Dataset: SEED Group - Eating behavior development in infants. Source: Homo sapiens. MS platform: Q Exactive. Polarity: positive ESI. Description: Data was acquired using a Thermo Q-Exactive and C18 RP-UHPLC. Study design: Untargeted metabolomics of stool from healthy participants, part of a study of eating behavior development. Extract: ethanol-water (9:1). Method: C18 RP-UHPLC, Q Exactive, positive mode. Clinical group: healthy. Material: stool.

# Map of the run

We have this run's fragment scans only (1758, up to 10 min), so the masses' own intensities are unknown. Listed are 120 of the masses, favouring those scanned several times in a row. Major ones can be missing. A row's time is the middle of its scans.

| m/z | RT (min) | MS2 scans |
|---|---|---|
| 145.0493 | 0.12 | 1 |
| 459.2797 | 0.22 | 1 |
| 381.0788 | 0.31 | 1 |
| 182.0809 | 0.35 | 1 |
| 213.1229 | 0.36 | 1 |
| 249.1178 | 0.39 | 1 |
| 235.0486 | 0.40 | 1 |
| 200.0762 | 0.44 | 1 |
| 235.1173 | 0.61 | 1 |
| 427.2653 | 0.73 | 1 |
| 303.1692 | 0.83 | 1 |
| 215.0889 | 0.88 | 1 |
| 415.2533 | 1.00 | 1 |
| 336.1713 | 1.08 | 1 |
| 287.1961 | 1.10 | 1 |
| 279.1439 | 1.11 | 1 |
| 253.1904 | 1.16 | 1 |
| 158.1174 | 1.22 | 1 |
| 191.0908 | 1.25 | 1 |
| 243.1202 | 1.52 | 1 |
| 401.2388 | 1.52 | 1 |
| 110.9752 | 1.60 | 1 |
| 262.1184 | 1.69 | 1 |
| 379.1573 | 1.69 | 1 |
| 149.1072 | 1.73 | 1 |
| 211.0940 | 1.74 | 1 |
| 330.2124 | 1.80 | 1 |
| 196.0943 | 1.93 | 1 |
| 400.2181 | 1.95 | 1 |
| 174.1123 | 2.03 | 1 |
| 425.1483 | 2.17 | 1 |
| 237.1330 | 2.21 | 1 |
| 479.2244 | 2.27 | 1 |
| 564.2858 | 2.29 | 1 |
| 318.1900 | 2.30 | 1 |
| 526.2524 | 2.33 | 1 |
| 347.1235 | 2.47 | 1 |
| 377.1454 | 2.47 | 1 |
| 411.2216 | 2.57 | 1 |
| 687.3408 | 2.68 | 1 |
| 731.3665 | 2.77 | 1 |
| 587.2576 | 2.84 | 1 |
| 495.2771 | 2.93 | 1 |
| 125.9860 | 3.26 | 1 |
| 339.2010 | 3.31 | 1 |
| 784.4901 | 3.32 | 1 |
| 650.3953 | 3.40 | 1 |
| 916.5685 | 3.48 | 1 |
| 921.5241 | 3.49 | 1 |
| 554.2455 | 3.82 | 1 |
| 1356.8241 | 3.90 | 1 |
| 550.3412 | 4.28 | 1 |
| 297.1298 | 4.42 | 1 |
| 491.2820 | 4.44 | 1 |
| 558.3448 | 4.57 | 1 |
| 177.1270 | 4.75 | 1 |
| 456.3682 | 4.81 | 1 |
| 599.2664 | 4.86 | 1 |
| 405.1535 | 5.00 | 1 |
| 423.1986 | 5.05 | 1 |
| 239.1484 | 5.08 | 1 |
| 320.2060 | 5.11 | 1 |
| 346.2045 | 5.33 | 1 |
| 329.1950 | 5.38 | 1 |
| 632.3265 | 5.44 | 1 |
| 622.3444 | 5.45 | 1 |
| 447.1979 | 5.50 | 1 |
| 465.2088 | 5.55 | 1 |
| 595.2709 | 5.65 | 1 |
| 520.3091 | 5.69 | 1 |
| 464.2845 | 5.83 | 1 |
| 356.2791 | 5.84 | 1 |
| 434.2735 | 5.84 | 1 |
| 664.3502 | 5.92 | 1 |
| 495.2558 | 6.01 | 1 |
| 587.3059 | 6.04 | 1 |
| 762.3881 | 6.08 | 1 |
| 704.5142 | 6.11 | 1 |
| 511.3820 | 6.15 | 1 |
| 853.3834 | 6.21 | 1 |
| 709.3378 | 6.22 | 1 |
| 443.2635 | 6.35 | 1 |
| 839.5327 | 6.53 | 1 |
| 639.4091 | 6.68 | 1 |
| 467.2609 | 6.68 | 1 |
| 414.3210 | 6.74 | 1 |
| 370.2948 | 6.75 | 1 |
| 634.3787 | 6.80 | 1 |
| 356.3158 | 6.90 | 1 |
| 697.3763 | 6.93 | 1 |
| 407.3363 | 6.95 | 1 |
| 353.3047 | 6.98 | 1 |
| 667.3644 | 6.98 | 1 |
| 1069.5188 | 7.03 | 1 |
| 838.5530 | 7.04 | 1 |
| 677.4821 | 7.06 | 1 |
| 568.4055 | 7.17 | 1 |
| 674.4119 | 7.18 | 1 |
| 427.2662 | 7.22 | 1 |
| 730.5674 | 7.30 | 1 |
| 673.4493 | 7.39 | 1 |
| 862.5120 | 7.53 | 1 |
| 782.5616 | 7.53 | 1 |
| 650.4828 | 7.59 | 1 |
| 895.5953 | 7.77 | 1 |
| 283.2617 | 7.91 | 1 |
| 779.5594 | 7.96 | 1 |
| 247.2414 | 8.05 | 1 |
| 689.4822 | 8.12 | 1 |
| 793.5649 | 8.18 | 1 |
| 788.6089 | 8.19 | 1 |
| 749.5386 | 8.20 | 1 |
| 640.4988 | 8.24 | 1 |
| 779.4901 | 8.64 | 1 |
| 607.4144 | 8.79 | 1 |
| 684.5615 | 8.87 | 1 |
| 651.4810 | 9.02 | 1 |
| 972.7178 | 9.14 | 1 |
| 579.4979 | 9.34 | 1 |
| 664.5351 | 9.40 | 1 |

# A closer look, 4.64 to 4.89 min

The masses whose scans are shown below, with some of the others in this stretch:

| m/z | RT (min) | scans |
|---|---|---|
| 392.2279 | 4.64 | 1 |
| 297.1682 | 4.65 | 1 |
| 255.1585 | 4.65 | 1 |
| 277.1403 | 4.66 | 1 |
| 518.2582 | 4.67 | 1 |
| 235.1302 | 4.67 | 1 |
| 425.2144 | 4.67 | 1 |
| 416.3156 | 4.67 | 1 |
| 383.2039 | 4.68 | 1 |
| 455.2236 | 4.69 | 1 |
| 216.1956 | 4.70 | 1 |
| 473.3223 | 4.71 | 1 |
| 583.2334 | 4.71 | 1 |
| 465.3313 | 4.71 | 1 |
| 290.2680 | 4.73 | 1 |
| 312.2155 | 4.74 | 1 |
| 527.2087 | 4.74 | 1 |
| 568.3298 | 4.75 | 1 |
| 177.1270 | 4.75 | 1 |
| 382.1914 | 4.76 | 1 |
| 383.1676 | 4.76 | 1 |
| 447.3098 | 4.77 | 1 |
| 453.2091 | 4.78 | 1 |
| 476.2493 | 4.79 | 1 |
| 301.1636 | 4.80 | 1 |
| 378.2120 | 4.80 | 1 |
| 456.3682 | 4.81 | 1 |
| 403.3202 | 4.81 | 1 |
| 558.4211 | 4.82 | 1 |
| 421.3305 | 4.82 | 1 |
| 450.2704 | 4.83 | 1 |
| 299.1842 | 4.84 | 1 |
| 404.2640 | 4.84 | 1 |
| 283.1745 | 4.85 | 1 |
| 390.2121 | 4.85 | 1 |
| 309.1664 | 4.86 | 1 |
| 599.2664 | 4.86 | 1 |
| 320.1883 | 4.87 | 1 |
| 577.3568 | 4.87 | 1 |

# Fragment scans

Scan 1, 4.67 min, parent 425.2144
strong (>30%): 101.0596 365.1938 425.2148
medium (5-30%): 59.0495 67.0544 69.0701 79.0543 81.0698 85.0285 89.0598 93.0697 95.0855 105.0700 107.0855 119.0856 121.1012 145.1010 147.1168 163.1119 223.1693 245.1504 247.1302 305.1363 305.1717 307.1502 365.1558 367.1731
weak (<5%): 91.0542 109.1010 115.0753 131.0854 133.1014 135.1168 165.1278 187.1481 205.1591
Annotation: C20H34NaO8+; most likely C20H34O8 as [M+Na]+. No structure assigned.
Assigned peaks: 59.0495 C3H7O+; 67.0544 C5H7+; 69.0701 C5H9+; 79.0543 C6H7+; 81.0698 C6H9+; 85.0285 C4H5O2+; 89.0598 C4H9O2+; 91.0542 C7H7+; 93.0697 C7H9+; 95.0855 C7H11+; 101.0596 C5H9O2+; 105.0700 C8H9+; 107.0855 C8H11+; 109.1010 C8H13+; 115.0753 C6H11O2+; 119.0856 C9H11+; 121.1012 C9H13+; 131.0854 C10H11+; 135.1168 C10H15+; 145.1010 C11H13+; 147.1168 C11H15+; 163.1119 C11H15O+; 165.1278 C11H17O+; 187.1481 C14H19+; 205.1591 C14H21O+; 223.1693 C14H23O2+; 245.1504 C14H22NaO2+; 247.1302 C13H20NaO3+; 305.1363 C15H22NaO5+; 305.1717 C16H26NaO4+; 307.1502 C15H24NaO5+; 365.1558 C17H26NaO7+; 365.1938 C18H30NaO6+; 367.1731 C17H28NaO7+; 425.2148 C20H34NaO8+ precursor

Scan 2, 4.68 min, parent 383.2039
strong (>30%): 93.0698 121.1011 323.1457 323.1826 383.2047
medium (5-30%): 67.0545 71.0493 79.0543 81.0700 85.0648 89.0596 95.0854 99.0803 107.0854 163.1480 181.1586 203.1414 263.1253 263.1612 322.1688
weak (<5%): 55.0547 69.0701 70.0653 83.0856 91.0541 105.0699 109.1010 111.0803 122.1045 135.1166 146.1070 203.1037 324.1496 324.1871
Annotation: C18H32NaO7+; most likely C18H32O7 as [M+Na]+. No structure assigned.
Assigned peaks: 55.0547 C4H7+; 67.0545 C5H7+; 69.0701 C5H9+; 71.0493 C4H7O+; 79.0543 C6H7+; 81.0700 C6H9+; 83.0856 C6H11+; 85.0648 C5H9O+; 89.0596 C4H9O2+; 91.0541 C7H7+; 93.0698 C7H9+; 95.0854 C7H11+; 99.0803 C6H11O+; 105.0699 C8H9+; 107.0854 C8H11+; 109.1010 C8H13+; 111.0803 C7H11O+; 121.1011 C9H13+; 135.1166 C10H15+; 163.1480 C12H19+; 181.1586 C12H21O+; 203.1037 C11H16NaO2+; 203.1414 C12H20NaO+; 263.1253 C13H20NaO4+; 263.1612 C14H24NaO3+; 323.1457 C15H24NaO6+; 323.1826 C16H28NaO5+; 383.2047 C18H32NaO7+ precursor

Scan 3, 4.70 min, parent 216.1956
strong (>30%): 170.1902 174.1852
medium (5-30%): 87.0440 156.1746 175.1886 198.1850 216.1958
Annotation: C12H26NO2+; most likely C12H25NO2 as [M+H]+. No structure assigned. Class: Carboxylic acids and derivatives.
Assigned peaks: 87.0440 C4H7O2+; 156.1746 C10H22N+; 170.1902 C11H24N+; 174.1852 C10H24NO+; 198.1850 C12H24NO+; 216.1958 C12H26NO2+ precursor
Ranked candidates for C12H25NO2 [M+H]+: CCCCCCCCN(CCO)C(C)=O (in silico), p=0.20; none of these, p=0.80

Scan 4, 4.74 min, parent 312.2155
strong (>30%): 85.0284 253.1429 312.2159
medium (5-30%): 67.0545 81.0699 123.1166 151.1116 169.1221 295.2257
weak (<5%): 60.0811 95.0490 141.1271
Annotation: CAR 10:2, C17H29NO4, [M+H]+; acylcarnitine by its class-specific fragments.
Assigned peaks: 60.0811 C3H10N+; 67.0545 C5H7+; 81.0699 C6H9+; 85.0284 C4H5O2+; 95.0490 C6H7O+; 123.1166 C9H15+; 141.1271 C9H17O+; 151.1116 C10H15O+; 169.1221 C10H17O2+; 253.1429 C14H21O4+; 312.2159 C17H30NO4+ precursor

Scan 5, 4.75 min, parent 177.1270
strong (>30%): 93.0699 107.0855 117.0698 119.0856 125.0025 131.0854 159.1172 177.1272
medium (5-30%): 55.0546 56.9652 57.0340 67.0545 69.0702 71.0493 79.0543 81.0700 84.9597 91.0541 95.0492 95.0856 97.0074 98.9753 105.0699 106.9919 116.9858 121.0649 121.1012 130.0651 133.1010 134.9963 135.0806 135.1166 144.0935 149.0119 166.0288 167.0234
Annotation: Ion formula C12H17O+; adduct and structure open.
Assigned peaks: 55.0546 C4H7+; 57.0340 C3H5O+; 67.0545 C5H7+; 69.0702 C5H9+; 71.0493 C4H7O+; 79.0543 C6H7+; 81.0700 C6H9+; 91.0541 C7H7+; 93.0699 C7H9+; 95.0492 C6H7O+; 95.0856 C7H11+; 105.0699 C8H9+; 107.0855 C8H11+; 117.0698 C9H9+; 119.0856 C9H11+; 121.0649 C8H9O+; 121.1012 C9H13+; 131.0854 C10H11+; 135.0806 C9H11O+; 135.1166 C10H15+; 144.0935 C11H12+•; 159.1172 C12H15+; 177.1272 C12H17O+ precursor

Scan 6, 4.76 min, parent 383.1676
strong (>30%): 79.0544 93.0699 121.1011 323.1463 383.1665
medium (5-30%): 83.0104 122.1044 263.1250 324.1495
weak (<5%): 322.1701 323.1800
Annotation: C17H28NaO8+; most likely C17H28O8 as [M+Na]+. No structure assigned. Class: Carboxylic acids and derivatives.
Assigned peaks: 79.0544 C6H7+; 83.0104 C2H4NaO2+; 93.0699 C7H9+; 121.1011 C9H13+; 263.1250 C13H20NaO4+; 323.1463 C15H24NaO6+; 383.1665 C17H28NaO8+ precursor
Ranked candidates for C17H28O8 [M+Na]+: 4,6,8-triacetyloxynonan-2-yl acetate, CC(=O)OC(C)CC(CC(CC(C)OC(C)=O)OC(C)=O)OC(C)=O, p=0.06; [(2R,3R,4R,5S)-3,4,5-triacetyloxynonan-2-yl] acetate, CCCCC(OC(C)=O)C(OC(C)=O)C(OC(C)=O)C(C)OC(C)=O, p=0.04; none of these, p=0.90

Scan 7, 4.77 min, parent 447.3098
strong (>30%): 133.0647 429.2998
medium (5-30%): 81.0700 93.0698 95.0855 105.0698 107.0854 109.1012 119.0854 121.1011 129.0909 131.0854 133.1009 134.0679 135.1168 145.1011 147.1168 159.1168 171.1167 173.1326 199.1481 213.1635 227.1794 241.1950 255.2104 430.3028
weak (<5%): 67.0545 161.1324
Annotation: Tentative composition C27H43O5+.
Assigned peaks: 67.0545 C5H7+; 81.0700 C6H9+; 93.0698 C7H9+; 95.0855 C7H11+; 105.0698 C8H9+; 107.0854 C8H11+; 109.1012 C8H13+; 119.0854 C9H11+; 121.1011 C9H13+; 129.0909 C7H13O2+; 131.0854 C10H11+; 133.0647 C9H9O+; 135.1168 C10H15+; 145.1011 C11H13+; 147.1168 C11H15+; 159.1168 C12H15+; 161.1324 C12H17+; 171.1167 C13H15+; 173.1326 C13H17+; 199.1481 C15H19+; 213.1635 C16H21+; 227.1794 C17H23+; 241.1950 C18H25+; 255.2104 C19H27+; 429.2998 C27H41O4+

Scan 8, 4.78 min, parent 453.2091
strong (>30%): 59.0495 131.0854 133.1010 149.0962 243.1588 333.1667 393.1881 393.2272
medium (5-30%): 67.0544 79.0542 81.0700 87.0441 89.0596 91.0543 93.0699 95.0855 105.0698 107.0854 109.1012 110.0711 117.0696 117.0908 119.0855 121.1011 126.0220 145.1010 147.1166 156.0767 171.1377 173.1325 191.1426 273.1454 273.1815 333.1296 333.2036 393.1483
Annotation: C21H34NaO9+; most likely C21H34O9 as [M+Na]+. No structure assigned.
Assigned peaks: 59.0495 C3H7O+; 67.0544 C5H7+; 79.0542 C6H7+; 81.0700 C6H9+; 87.0441 C4H7O2+; 89.0596 C4H9O2+; 91.0543 C7H7+; 93.0699 C7H9+; 95.0855 C7H11+; 105.0698 C8H9+; 107.0854 C8H11+; 109.1012 C8H13+; 117.0696 C9H9+; 117.0908 C6H13O2+; 119.0855 C9H11+; 121.1011 C9H13+; 131.0854 C10H11+; 145.1010 C11H13+; 147.1166 C11H15+; 149.0962 C10H13O+; 171.1377 C10H19O2+; 173.1325 C13H17+; 191.1426 C13H19O+; 243.1588 C13H23O4+; 273.1454 C15H22NaO3+; 273.1815 C16H26NaO2+; 333.1296 C16H22NaO6+; 333.1667 C17H26NaO5+; 333.2036 C18H30NaO4+; 393.1881 C19H30NaO7+

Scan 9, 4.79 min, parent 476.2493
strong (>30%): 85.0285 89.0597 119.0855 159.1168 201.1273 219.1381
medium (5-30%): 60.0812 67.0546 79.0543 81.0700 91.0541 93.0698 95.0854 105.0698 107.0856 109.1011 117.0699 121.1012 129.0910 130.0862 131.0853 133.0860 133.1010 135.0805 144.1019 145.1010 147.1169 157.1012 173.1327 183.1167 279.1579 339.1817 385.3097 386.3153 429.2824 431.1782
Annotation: C22H38NO10+; most likely C22H34O10 as [M+NH4]+. No structure assigned.
Assigned peaks: 67.0546 C5H7+; 79.0543 C6H7+; 81.0700 C6H9+; 85.0285 C4H5O2+; 89.0597 C4H9O2+; 91.0541 C7H7+; 93.0698 C7H9+; 95.0854 C7H11+; 105.0698 C8H9+; 107.0856 C8H11+; 109.1011 C8H13+; 117.0699 C9H9+; 119.0855 C9H11+; 121.1012 C9H13+; 129.0910 C7H13O2+; 131.0853 C10H11+; 135.0805 C9H11O+; 145.1010 C11H13+; 147.1169 C11H15+; 157.1012 C12H13+; 159.1168 C12H15+; 173.1327 C13H17+; 183.1167 C14H15+; 201.1273 C14H17O+; 219.1381 C14H19O2+; 279.1579 C16H23O4+; 339.1817 C21H25NO3+•

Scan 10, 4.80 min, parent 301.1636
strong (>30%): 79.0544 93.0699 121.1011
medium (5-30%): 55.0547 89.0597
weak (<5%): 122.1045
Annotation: C15H25O6+; most likely C15H24O6 as [M+H]+. No structure assigned.
Assigned peaks: 55.0547 C4H7+; 79.0544 C6H7+; 89.0597 C4H9O2+; 93.0699 C7H9+; 121.1011 C9H13+

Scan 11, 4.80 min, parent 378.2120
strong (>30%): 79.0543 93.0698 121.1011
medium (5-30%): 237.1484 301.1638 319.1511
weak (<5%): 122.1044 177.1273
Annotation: Comes out with scan 6, and together they fit one molecule, C17H28O8, as [M+Na]+ there and [M+NH4]+ here. That would make the ion C17H32NO8+.
Assigned peaks: 79.0543 C6H7+; 93.0698 C7H9+; 121.1011 C9H13+; 177.1273 C12H17O+; 237.1484 C14H21O3+; 301.1638 C15H25O6+
Ranked candidates for C17H28O8 [M+NH4]+: 4,6,8-triacetyloxynonan-2-yl acetate, CC(=O)OC(C)CC(CC(CC(C)OC(C)=O)OC(C)=O)OC(C)=O, p=0.21; [5-acetyloxy-3,3-bis(2-acetyloxyethyl)pentyl] acetate, CC(=O)OCCC(CCOC(C)=O)(CCOC(C)=O)CCOC(C)=O, p=0.14; [(2R,3R,4R,5S)-3,4,5-triacetyloxynonan-2-yl] acetate, CCCCC(OC(C)=O)C(OC(C)=O)C(OC(C)=O)C(C)OC(C)=O, p=0.06; none of these, p=0.59

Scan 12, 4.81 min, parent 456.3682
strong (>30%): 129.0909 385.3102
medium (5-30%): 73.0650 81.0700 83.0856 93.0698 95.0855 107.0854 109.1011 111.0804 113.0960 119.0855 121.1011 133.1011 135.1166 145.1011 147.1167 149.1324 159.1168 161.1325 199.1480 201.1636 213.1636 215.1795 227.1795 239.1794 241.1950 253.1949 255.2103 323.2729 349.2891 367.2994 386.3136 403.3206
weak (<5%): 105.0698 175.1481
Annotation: [M+NH4]+ of C26H46O5; a weak lead is CC(O)C(O)CCC(C)C1CCC2C3C(O)CC4CC(O)CCC4(C)C3CC(O)C12C or something close to it. Class: Steroids and steroid derivatives.
Assigned peaks: 73.0650 C4H9O+; 81.0700 C6H9+; 83.0856 C6H11+; 93.0698 C7H9+; 95.0855 C7H11+; 105.0698 C8H9+; 107.0854 C8H11+; 109.1011 C8H13+; 111.0804 C7H11O+; 113.0960 C7H13O+; 119.0855 C9H11+; 121.1011 C9H13+; 129.0909 C7H13O2+; 135.1166 C10H15+; 145.1011 C11H13+; 147.1167 C11H15+; 149.1324 C11H17+; 159.1168 C12H15+; 161.1325 C12H17+; 175.1481 C13H19+; 199.1480 C15H19+; 201.1636 C15H21+; 213.1636 C16H21+; 215.1795 C16H23+; 227.1795 C17H23+; 239.1794 C18H23+; 241.1950 C18H25+; 323.2729 C24H35+; 367.2994 C26H39O+; 385.3102 C26H41O2+; 403.3206 C26H43O3+
Ranked candidates for C26H46O5 [M+NH4]+: CC(O)C(O)CCC(C)C1CCC2C3C(O)CC4CC(O)CCC4(C)C3CC(O)C12C, p=0.22; CC(CCC(O)CCO)C1CCC2C3C(O)CC4CC(O)CCC4(C)C3CC(O)C12C, p=0.13; none of these, p=0.65

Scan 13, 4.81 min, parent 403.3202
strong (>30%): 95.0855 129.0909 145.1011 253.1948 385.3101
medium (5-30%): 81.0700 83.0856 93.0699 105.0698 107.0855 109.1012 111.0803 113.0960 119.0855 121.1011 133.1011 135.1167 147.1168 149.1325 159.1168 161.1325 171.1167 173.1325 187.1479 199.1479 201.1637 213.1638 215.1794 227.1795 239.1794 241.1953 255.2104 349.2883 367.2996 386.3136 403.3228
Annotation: Elutes with scan 12, and the two masses fit one molecule, C26H46O5, as [M+NH4]+ there and [M+H-2H2O]+ here. That would make the ion C26H43O3+.
Assigned peaks: 81.0700 C6H9+; 83.0856 C6H11+; 93.0699 C7H9+; 95.0855 C7H11+; 105.0698 C8H9+; 107.0855 C8H11+; 109.1012 C8H13+; 111.0803 C7H11O+; 113.0960 C7H13O+; 119.0855 C9H11+; 121.1011 C9H13+; 129.0909 C7H13O2+; 135.1167 C10H15+; 145.1011 C11H13+; 147.1168 C11H15+; 149.1325 C11H17+; 159.1168 C12H15+; 161.1325 C12H17+; 171.1167 C13H15+; 173.1325 C13H17+; 187.1479 C14H19+; 199.1479 C15H19+; 201.1637 C15H21+; 213.1638 C16H21+; 215.1794 C16H23+; 227.1795 C17H23+; 241.1953 C18H25+; 255.2104 C19H27+; 349.2883 C26H37+; 367.2996 C26H39O+; 385.3101 C26H41O2+; 403.3228 C26H43O3+ precursor

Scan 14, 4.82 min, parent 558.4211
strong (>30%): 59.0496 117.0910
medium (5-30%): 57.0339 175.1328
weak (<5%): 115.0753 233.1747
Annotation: PPG (9), CC(O)COC(C)COC(C)COC(C)COC(C)COC(C)COC(C)COC(C)COC(C)CO; C27H56O10, [M+NH4]+. No standard was run. Class: Organooxygen compounds.
Assigned peaks: 57.0339 C3H5O+; 59.0496 C3H7O+; 115.0753 C6H11O2+; 117.0910 C6H13O2+; 175.1328 C9H19O3+; 233.1747 C12H25O4+
Ranked candidates for C27H56O10 [M+NH4]+: PPG (9), CC(O)COC(C)COC(C)COC(C)COC(C)COC(C)COC(C)COC(C)COC(C)CO, p=0.97; none of these, p=0.03

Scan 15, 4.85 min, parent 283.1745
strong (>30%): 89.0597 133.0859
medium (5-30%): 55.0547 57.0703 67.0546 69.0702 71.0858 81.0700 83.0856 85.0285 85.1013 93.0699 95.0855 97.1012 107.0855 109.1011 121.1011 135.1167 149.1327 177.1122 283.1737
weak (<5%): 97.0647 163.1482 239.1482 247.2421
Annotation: [M+H]+ of C12H26O7: Hexaethylene glycol, OCCOCCOCCOCCOCCOCCO, or an isomer much like it. Class: Organooxygen compounds.
Assigned peaks: 55.0547 C4H7+; 57.0703 C4H9+; 67.0546 C5H7+; 69.0702 C5H9+; 71.0858 C5H11+; 81.0700 C6H9+; 83.0856 C6H11+; 85.0285 C4H5O2+; 85.1013 C6H13+; 89.0597 C4H9O2+; 93.0699 C7H9+; 95.0855 C7H11+; 97.0647 C6H9O+; 97.1012 C7H13+; 107.0855 C8H11+; 109.1011 C8H13+; 121.1011 C9H13+; 135.1167 C10H15+; 149.1327 C11H17+; 177.1122 C8H17O4+; 239.1482 C10H23O6+; 283.1737 C12H27O7+ precursor
Ranked candidates for C12H26O7 [M+H]+: Hexaethylene glycol, OCCOCCOCCOCCOCCOCCO, p=0.46; none of these, p=0.54

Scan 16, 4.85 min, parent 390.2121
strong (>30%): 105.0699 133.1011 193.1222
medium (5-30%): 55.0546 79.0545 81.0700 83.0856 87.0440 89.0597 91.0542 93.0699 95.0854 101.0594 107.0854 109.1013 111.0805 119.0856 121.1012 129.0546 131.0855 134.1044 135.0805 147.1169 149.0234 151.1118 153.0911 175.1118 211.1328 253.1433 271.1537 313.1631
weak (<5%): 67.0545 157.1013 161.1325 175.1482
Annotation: C18H32NO8+; most likely C18H28O8 as [M+NH4]+. No structure assigned. Class: Carboxylic acids and derivatives.
Assigned peaks: 55.0546 C4H7+; 67.0545 C5H7+; 79.0545 C6H7+; 81.0700 C6H9+; 83.0856 C6H11+; 87.0440 C4H7O2+; 89.0597 C4H9O2+; 91.0542 C7H7+; 93.0699 C7H9+; 95.0854 C7H11+; 101.0594 C5H9O2+; 105.0699 C8H9+; 107.0854 C8H11+; 109.1013 C8H13+; 111.0805 C7H11O+; 119.0856 C9H11+; 121.1012 C9H13+; 129.0546 C6H9O3+; 131.0855 C10H11+; 135.0805 C9H11O+; 147.1169 C11H15+; 149.0234 C8H5O3+; 151.1118 C10H15O+; 153.0911 C9H13O2+; 157.1013 C12H13+; 161.1325 C12H17+; 175.1118 C12H15O+; 175.1482 C13H19+; 193.1222 C12H17O2+; 211.1328 C12H19O3+; 253.1433 C14H21O4+; 271.1537 C14H23O5+; 313.1631 C16H25O6+

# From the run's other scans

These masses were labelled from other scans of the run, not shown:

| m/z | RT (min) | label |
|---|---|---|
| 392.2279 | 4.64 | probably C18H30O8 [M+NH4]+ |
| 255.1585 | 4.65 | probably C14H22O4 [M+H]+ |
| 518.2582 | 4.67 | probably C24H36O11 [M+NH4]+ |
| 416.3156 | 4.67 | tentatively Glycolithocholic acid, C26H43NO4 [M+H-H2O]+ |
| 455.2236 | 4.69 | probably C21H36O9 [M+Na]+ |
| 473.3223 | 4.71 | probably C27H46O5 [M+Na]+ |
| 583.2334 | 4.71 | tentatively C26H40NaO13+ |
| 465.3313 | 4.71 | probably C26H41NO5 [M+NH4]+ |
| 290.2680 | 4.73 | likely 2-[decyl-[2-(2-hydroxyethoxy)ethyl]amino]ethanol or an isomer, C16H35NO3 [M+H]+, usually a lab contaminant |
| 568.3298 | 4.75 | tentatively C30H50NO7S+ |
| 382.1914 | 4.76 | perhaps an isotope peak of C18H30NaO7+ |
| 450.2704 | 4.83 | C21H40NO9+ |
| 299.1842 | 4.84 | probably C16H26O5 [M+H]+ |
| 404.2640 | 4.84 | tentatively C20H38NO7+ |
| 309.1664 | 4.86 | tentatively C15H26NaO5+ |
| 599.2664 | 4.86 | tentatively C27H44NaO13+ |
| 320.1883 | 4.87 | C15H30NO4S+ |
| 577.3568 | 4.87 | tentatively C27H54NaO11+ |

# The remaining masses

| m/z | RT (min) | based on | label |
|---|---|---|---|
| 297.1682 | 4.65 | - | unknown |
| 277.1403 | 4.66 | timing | probably [M+Na]+ of the molecule that gives 255.1585 (C14H22O4) |
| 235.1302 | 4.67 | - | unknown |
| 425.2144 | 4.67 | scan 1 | probably C20H34O8 [M+Na]+ |
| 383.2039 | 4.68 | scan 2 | probably C18H32O7 [M+Na]+ |
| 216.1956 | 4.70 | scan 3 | probably C12H25NO2 [M+H]+ |
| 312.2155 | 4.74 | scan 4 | CAR 10:2, C17H29NO4 [M+H]+ |
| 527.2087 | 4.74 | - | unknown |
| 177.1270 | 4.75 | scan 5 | C12H17O+ |
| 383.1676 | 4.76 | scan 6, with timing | probably [M+Na]+ of the molecule that gives 378.2120 (C17H28O8) |
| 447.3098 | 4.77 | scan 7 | tentatively C27H43O5+ |
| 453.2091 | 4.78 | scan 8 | probably C21H34O9 [M+Na]+ |
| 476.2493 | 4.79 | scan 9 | probably C22H34O10 [M+NH4]+ |
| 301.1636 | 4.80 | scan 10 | probably C15H24O6 [M+H]+ |
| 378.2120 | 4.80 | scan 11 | probably C17H28O8 [M+NH4]+ |
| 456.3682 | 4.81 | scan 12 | tentatively CC(O)C(O)CCC(C)C1CCC2C3C(O)CC4CC(O)CCC4(C)C3CC(O)C12C or an isomer, C26H46O5 [M+NH4]+ |
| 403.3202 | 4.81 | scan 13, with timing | probably [M+H-2H2O]+ of the molecule that gives 456.3682 (C26H46O5) |
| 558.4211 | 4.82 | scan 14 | PPG (9), C27H56O10 [M+NH4]+, usually a lab contaminant |
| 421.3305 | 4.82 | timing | probably [M+H-H2O]+ of the molecule that gives 456.3682 (C26H46O5) |
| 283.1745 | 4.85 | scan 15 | Hexaethylene glycol or an isomer, C12H26O7 [M+H]+, usually a lab contaminant |
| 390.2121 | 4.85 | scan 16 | probably C18H28O8 [M+NH4]+ |

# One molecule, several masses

- At 4.65 min, 2 masses probably come from one molecule, C14H22O4: 255.1585 [M+H]+ and 277.1403 [M+Na]+.
- At 4.80 min, 2 masses probably come from one molecule, C17H28O8: 378.2120 [M+NH4]+ and 383.1676 [M+Na]+.
- At 4.81 min, 3 masses probably come from one molecule, tentatively CC(O)C(O)CCC(C)C1CCC2C3C(O)CC4CC(O)CCC4(C)C3CC(O)C12C or an isomer (C26H46O5): 456.3682 [M+NH4]+, 421.3305 [M+H-H2O]+ and 403.3202 [M+H-2H2O]+.